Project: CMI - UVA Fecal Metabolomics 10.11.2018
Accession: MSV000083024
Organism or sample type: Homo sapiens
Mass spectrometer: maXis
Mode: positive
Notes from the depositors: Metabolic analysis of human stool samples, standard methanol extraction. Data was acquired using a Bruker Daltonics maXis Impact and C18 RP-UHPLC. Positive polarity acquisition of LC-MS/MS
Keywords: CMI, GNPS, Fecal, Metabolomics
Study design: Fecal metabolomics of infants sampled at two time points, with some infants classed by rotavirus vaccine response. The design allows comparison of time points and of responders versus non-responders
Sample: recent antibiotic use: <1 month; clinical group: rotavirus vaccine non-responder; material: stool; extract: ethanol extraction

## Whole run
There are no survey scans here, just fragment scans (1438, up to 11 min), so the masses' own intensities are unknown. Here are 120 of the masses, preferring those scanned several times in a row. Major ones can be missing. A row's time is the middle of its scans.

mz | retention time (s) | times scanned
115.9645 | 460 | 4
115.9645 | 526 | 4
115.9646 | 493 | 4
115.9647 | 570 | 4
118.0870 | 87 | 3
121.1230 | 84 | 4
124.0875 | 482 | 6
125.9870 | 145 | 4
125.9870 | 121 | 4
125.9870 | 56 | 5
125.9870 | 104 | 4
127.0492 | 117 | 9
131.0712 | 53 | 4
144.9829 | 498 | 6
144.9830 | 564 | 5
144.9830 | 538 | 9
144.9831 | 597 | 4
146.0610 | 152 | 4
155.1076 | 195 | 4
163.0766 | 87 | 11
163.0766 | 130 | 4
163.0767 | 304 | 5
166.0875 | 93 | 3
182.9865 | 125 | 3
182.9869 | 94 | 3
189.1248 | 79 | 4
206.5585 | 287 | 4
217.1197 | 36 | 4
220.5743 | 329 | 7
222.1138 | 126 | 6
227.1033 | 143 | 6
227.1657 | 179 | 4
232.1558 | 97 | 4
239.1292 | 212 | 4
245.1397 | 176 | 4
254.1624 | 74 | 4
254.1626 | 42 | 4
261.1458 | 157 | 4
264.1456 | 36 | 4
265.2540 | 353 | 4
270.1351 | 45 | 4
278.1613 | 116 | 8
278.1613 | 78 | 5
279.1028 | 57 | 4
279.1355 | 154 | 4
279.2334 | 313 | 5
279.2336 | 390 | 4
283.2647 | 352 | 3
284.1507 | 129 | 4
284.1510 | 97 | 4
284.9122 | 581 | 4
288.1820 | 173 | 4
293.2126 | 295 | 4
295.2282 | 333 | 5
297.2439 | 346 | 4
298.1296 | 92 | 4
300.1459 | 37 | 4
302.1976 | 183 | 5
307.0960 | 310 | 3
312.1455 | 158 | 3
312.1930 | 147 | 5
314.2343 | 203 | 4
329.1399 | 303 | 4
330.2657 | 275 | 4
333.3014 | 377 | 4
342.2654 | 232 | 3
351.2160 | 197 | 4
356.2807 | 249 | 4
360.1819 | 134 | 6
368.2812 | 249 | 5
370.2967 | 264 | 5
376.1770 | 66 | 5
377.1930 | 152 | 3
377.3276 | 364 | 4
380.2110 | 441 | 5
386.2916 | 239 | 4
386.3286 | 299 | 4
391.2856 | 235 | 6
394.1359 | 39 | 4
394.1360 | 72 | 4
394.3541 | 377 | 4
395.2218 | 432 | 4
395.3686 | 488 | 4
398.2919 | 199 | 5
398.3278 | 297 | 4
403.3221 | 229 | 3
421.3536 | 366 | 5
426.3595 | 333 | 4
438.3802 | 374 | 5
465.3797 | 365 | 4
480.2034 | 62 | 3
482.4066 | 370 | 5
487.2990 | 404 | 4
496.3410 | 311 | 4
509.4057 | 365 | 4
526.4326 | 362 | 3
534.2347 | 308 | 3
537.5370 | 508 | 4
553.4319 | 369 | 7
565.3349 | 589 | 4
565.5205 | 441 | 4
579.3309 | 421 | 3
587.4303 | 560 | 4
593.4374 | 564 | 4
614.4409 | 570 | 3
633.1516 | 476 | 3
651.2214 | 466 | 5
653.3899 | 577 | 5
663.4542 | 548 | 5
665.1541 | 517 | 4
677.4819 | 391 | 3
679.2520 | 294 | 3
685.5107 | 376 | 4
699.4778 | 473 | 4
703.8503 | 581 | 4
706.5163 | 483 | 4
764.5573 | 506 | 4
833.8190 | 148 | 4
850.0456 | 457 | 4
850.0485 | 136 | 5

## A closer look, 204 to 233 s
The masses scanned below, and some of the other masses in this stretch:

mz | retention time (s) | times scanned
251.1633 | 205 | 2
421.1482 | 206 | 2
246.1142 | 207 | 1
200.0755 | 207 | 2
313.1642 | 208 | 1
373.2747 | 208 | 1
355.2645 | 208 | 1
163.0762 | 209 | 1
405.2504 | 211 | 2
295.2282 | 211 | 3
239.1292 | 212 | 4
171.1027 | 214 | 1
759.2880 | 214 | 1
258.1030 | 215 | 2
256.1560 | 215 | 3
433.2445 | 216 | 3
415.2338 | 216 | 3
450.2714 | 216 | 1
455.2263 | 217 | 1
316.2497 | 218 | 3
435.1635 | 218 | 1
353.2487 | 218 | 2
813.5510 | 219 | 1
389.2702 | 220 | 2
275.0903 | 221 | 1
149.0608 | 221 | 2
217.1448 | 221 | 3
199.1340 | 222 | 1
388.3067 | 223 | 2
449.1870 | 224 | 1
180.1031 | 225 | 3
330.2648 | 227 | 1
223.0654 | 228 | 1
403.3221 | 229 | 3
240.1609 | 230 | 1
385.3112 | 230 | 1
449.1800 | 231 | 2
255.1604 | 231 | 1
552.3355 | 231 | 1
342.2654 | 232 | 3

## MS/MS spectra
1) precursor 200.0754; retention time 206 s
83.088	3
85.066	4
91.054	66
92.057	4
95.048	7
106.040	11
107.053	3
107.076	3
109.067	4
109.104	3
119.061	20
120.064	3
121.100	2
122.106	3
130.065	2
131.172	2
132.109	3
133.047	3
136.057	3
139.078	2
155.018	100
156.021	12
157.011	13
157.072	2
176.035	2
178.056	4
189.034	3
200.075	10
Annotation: The ion is C9H14NO2S+. Likely class: Benzene and substituted derivatives.
Fragment ions:
  91.054 = C7H7+ (loss of C2H7NO2S)
  155.018 = C7H7O2S+ (loss of C2H7N)
  200.075 = precursor

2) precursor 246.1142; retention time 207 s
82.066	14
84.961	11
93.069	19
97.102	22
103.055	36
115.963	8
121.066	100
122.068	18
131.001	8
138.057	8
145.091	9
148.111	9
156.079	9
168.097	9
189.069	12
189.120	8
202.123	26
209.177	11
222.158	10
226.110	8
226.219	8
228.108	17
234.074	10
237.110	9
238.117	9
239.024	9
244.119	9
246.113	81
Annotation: The ion is C14H16NO3+.
Fragment ions:
  82.066 = C5H8N+ (loss of C9H8O3)
  103.055 = C8H7+ (loss of C6H9NO3)
  121.066 = C8H9O+ (loss of C6H7NO2)
  138.057 = C7H8NO2+ (loss of C7H8O)
  202.123 = C13H16NO+ (loss of CO2)
  246.113 = precursor

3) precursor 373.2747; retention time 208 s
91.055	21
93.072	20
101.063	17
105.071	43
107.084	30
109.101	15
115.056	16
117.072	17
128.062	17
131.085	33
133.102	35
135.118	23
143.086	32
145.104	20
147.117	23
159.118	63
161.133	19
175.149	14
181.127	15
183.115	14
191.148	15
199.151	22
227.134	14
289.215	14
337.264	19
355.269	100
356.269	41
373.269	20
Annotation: The ion is C24H37O3+. A better scan would help confirm this.

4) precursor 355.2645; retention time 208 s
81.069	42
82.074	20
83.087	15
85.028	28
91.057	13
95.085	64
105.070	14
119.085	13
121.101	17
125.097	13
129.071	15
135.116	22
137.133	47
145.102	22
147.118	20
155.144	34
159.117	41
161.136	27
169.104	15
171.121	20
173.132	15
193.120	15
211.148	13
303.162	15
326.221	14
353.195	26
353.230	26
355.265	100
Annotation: Best ion formula, uncertain: C24H35O2+.

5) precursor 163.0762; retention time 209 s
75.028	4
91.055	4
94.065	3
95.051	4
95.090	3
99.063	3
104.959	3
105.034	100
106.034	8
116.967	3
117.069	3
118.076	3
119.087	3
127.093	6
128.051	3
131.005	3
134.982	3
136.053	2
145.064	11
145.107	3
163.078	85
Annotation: Candidate ion formulas, none certain: C10H11O2+ 0.92. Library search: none.

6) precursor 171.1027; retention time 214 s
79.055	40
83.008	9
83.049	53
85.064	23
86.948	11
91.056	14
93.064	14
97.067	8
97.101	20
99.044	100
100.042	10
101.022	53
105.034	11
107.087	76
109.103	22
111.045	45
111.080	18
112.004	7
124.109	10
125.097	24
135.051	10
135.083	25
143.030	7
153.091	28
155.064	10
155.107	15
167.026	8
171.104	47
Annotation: C9H15O3+; most likely C9H14O3 as [M+H]+. No structure assigned.
Fragment ions:
  79.055 = C6H7+ (loss of C3H8O3)
  83.049 = C5H7O+ (loss of C4H8O2)
  91.056 = C7H7+
  97.101 = C7H13+ (loss of C2H2O3)
  99.044 = C5H7O2+ (loss of C4H8O)
  105.034 = C7H5O+
  111.045 = C6H7O2+ (loss of C3H8O)
  111.080 = C7H11O+ (loss of C2H4O2)
  125.097 = C8H13O+ (loss of CH2O2)
  153.091 = C9H13O2+ (loss of H2O)
  171.104 = precursor

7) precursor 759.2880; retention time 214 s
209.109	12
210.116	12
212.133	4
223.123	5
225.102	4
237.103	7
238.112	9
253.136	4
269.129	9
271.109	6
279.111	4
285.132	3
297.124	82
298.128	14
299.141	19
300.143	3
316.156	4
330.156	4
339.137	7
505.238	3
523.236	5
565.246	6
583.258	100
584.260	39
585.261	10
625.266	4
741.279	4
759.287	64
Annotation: C39H43N4O12+; most likely C39H42N4O12 as [M+H]+. No structure assigned. Likely class: Tetrapyrroles and derivatives.
Fragment ions:
  209.109 = C14H13N2+
  210.116 = C14H14N2+•
  223.123 = C15H15N2+
  225.102 = C14H13N2O+
  237.103 = C15H13N2O+
  269.129 = C16H17N2O2+
  271.109 = C15H15N2O3+
  279.111 = C12H15N4O4+
  297.124 = C17H17N2O3+
  299.141 = C17H19N2O3+
  339.137 = C19H19N2O4+
  583.258 = C33H35N4O6+ (loss of C6H8O6)
  759.287 = precursor

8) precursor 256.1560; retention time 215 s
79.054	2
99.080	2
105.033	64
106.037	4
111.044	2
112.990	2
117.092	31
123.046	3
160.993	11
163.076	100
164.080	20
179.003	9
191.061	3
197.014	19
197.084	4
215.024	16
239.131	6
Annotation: C13H22NO4+; most likely C13H18O4 as [M+NH4]+. No structure assigned. Likely class: Benzene and substituted derivatives.
Ranked candidates for C13H18O4 [M+NH4]+:
  1-(2-hydroxypropoxy)propan-2-yl benzoate, CC(O)COCC(C)OC(=O)c1ccccc1 (0.28)
  1-(1-hydroxypropan-2-yloxy)propan-2-yl benzoate, CC(CO)OCC(C)OC(=O)c1ccccc1 (0.09)
  2-(2-hydroxypropoxy)propyl benzoate, CC(O)COC(C)COC(=O)c1ccccc1 (0.07)
  2-(1-hydroxypropan-2-yloxy)propyl benzoate, CC(CO)OC(C)COC(=O)c1ccccc1 (0.03)
  none of these (0.53)
Fragment ions:
  105.033 = C7H5O+
  117.092 = C6H13O2+ (loss of C7H9NO2)
  163.076 = C10H11O2+

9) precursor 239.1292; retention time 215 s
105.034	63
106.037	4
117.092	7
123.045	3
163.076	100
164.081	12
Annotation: Appears at about the same time as scan 8, and together they fit one molecule, C13H18O4, as [M+NH4]+ there and [M+H]+ here. So this ion is probably C13H19O4+.
Fragment ions:
  105.034 = C7H5O+ (loss of C6H14O3)
  117.092 = C6H13O2+ (loss of C7H6O2)
  163.076 = C10H11O2+ (loss of C3H8O2)

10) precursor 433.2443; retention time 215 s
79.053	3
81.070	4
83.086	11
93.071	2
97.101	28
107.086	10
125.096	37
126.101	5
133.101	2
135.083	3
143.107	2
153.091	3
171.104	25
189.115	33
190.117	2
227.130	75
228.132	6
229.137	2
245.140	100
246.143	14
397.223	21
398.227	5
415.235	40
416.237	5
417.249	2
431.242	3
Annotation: Best ion formula, uncertain: C21H37O9+.
Fragment ions:
  83.086 = C6H11+
  97.101 = C7H13+
  107.086 = C8H11+
  125.096 = C8H13O+
  171.104 = C9H15O3+
  227.130 = C12H19O4+
  245.140 = C12H21O5+ (loss of C9H16O4)
  397.223 = C21H33O7+ (loss of 2 H2O)
  415.235 = C21H35O8+ (loss of H2O)

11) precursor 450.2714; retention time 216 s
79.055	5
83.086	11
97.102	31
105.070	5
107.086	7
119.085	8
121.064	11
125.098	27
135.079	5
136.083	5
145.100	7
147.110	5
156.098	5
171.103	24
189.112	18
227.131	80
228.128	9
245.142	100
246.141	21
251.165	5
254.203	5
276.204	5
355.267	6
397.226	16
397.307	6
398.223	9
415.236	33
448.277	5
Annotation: The ion is C21H40NO9+. Likely class: Glycerolipids.
Fragment ions:
  79.055 = C6H7+
  83.086 = C6H11+
  97.102 = C7H13+
  105.070 = C8H9+
  107.086 = C8H11+
  125.098 = C8H13O+
  171.103 = C9H15O3+
  227.131 = C15H17NO+•
  245.142 = C15H19NO2+•
  246.141 = C19H18+•
  397.226 = C21H33O7+ (loss of 2 H2O + NH3)
  415.236 = C21H35O8+ (loss of H2O + NH3)

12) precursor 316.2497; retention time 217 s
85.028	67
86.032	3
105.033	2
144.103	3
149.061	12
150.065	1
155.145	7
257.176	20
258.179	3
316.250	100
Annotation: acylcarnitine; CAR 10:0; C17H33NO4; [M+H]+.
Fragment ions:
  85.028 = C4H5O2+
  144.103 = C7H14NO2+ (loss of C10H20O2)
  149.061 = C9H9O2+
  155.145 = C10H19O+ (loss of C7H15NO3)
  257.176 = C14H25O4+ (loss of C3H9N)
  316.250 = precursor

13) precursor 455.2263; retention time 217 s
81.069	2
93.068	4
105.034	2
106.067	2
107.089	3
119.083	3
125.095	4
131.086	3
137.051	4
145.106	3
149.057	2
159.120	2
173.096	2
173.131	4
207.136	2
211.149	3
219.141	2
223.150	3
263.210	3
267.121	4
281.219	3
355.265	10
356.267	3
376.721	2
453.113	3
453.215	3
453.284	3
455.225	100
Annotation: By mass alone: 131.086 C10H11+. No formula scored well. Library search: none.

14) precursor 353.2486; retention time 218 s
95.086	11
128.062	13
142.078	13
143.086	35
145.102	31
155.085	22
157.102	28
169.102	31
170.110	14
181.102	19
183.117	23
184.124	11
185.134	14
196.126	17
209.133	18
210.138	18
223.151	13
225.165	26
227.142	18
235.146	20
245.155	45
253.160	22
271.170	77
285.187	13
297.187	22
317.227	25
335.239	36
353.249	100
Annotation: The ion is C24H33O2+. Likely class: Steroids and steroid derivatives. May be an in-source fragment.
Fragment ions:
  95.086 = C7H11+
  128.062 = C10H8+•
  142.078 = C11H10+•
  143.086 = C11H11+
  145.102 = C11H13+
  155.085 = C12H11+ (loss of C12H22O2)
  157.102 = C12H13+ (loss of C12H20O2)
  169.102 = C13H13+ (loss of C11H20O2)
  170.110 = C13H14+•
  181.102 = C14H13+ (loss of C10H20O2)
  183.117 = C14H15+ (loss of C10H18O2)
  185.134 = C14H17+ (loss of C10H16O2)
  196.126 = C15H16+•
  209.133 = C16H17+ (loss of C8H16O2)
  223.151 = C17H19+ (loss of C7H14O2)
  225.165 = C17H21+ (loss of C7H12O2)
  245.155 = C16H21O2+ (loss of C8H12)
  253.160 = C18H21O+ (loss of C6H12O)
  271.170 = C18H23O2+ (loss of C6H10)
  285.187 = C19H25O2+ (loss of C5H8)
  297.187 = C20H25O2+ (loss of C4H8)
  317.227 = C24H29+ (loss of 2 H2O)
  335.239 = C24H31O+ (loss of H2O)
  353.249 = precursor

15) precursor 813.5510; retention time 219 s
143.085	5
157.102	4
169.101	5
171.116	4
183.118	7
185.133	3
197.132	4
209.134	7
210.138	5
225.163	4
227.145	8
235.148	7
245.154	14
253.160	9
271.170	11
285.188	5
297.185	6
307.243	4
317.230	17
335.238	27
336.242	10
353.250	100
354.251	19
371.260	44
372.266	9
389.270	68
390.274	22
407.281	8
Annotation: The ion is C48H77O10+. Likely class: Steroids and steroid derivatives.
Fragment ions:
  143.085 = C11H11+
  169.101 = C13H13+
  183.118 = C14H15+
  209.134 = C16H17+
  227.145 = C16H19O+
  235.148 = C18H19+
  245.154 = C16H21O2+
  253.160 = C18H21O+
  271.170 = C18H23O2+
  285.188 = C19H25O2+
  297.185 = C20H25O2+
  317.230 = C24H29+
  335.238 = C24H31O+
  353.250 = C24H33O2+
  371.260 = C24H35O3+
  389.270 = C24H37O4+
  407.281 = C24H39O5+

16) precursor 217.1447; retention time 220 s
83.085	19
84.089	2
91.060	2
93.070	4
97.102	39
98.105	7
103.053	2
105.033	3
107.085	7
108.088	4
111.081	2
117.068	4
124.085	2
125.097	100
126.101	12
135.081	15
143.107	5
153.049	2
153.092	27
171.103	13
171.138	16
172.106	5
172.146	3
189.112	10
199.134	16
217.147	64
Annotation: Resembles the [M+H]+ spectrum of Azelaic acid (O=C(O)CCCCCCCC(=O)O, m/z 189.1121); the precursor differs by +C2H4. Likely C11H20O4, observed as [M+H]+. The scaffold is a hypothesis.
Fragment ions:
  83.085 = C6H11+ (loss of C5H10O4)
  93.070 = C7H9+
  97.102 = C7H13+ (loss of C4H8O4)
  107.085 = C8H11+
  111.081 = C7H11O+ (loss of C4H10O3)
  125.097 = C8H13O+ (loss of C3H8O3)
  135.081 = C9H11O+
  143.107 = C8H15O2+ (loss of C3H6O2)
  153.092 = C9H13O2+
  171.103 = C9H15O3+ (loss of C2H6O)
  171.138 = C10H19O2+ (loss of CH2O2)
  189.112 = C9H17O4+ (loss of C2H4)
  199.134 = C11H19O3+ (loss of H2O)
  217.147 = precursor

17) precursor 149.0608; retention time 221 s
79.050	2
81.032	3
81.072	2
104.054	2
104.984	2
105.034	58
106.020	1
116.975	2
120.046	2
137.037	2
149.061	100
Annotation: The ion is C9H9O2+. May be an in-source fragment.
Fragment ions:
  105.034 = C7H5O+ (loss of C2H4O)
  149.061 = precursor

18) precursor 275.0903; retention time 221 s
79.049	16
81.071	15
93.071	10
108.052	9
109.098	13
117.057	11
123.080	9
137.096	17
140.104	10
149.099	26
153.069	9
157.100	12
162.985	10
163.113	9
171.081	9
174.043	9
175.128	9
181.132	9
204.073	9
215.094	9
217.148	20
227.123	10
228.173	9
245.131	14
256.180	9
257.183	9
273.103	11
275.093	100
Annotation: By mass alone: 163.113 C11H15O+, 93.071 C7H9+, 81.071 C6H9+. No formula scored well. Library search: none.

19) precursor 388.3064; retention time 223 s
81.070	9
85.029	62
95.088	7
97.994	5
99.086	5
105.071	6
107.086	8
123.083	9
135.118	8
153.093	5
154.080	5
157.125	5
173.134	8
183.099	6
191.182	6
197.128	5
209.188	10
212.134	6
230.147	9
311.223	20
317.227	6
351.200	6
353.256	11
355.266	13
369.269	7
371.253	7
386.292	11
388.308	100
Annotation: The ion is C21H42NO5+. A better scan would help confirm this.
Fragment ions:
  81.070 = C6H9+
  85.029 = C4H5O2+
  105.071 = C8H9+
  107.086 = C8H11+
  135.118 = C10H15+
  173.134 = C13H17+
  311.223 = C18H31O4+
  388.308 = precursor

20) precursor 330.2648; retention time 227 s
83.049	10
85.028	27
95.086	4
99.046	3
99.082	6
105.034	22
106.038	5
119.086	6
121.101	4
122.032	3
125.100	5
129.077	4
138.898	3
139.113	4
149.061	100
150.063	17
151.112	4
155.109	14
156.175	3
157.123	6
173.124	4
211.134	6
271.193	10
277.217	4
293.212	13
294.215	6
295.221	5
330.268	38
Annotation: Best ion formula, uncertain: C18H36NO4+. Likely class: Fatty Acyls.
Fragment ions:
  83.049 = C5H7O+
  85.028 = C4H5O2+
  99.082 = C6H11O+
  105.034 = C7H5O+
  119.086 = C9H11+
  139.113 = C9H15O+ (loss of C9H21NO3)
  149.061 = C9H9O2+
  157.123 = C9H17O2+ (loss of C9H19NO2)
  271.193 = C15H27O4+ (loss of C3H9N)
  277.217 = C18H29O2+ (loss of 2 H2O + NH3)
  330.268 = precursor

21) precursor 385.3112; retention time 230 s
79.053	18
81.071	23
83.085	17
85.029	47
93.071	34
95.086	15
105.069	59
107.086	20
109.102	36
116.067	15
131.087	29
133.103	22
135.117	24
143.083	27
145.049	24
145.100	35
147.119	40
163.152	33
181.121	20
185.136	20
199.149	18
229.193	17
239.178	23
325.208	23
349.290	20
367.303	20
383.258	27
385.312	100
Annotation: Best ion formula, uncertain: C26H41O2+.

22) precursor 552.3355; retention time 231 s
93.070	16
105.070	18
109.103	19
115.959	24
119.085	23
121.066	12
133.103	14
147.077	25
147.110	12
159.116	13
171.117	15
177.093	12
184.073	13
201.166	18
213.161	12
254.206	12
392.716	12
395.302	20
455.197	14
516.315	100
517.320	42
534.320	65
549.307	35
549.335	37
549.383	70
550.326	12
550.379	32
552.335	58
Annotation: Best ion formula, uncertain: C30H50NO6S+. A better scan would help confirm this.

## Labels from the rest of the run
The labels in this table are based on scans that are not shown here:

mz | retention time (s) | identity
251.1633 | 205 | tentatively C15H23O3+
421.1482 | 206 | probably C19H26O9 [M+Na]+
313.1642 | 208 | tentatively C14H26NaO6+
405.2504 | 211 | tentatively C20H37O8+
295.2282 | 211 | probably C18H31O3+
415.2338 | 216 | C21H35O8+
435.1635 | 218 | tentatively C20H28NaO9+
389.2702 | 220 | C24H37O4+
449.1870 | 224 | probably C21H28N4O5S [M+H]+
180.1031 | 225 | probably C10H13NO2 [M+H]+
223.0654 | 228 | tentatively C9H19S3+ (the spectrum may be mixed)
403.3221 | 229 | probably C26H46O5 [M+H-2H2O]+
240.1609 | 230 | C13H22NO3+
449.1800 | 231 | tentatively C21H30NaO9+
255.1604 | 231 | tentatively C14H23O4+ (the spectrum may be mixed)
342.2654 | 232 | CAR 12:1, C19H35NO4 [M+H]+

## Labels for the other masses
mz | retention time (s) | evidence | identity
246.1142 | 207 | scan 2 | C14H16NO3+
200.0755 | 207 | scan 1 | C9H14NO2S+
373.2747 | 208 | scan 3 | probably C24H37O3+
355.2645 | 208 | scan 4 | tentatively C24H35O2+
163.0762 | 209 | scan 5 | unknown
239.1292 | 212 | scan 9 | probably C13H18O4 [M+H]+
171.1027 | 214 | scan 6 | probably C9H14O3 [M+H]+
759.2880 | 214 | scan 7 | probably C39H42N4O12 [M+H]+
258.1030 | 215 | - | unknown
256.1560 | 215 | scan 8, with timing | probably [M+NH4]+ of the molecule that gives 239.1292 (C13H18O4)
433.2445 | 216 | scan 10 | tentatively C21H37O9+
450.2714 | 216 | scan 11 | C21H40NO9+
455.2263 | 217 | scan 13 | unknown
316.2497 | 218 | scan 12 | CAR 10:0, C17H33NO4 [M+H]+
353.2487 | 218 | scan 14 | C24H33O2+
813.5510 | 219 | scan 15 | C48H77O10+
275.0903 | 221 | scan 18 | unknown
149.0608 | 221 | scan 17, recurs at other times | C9H9O2+ (perhaps background, or a peak's tail)
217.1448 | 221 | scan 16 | probably C11H20O4 [M+H]+
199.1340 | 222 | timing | probably [M+H-H2O]+ of the molecule that gives 217.1448 (C11H20O4)
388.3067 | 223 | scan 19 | probably C21H42NO5+
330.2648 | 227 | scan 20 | tentatively C18H36NO4+
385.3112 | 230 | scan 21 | tentatively C26H41O2+
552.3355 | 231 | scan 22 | tentatively C30H50NO6S+

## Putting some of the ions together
- At 212 s, 2 masses probably come from one molecule, C13H18O4: 239.1292 [M+H]+ and 256.1560 [M+NH4]+.
- At 221 s, 2 masses probably come from one molecule, C11H20O4: 217.1448 [M+H]+ and 199.1340 [M+H-H2O]+.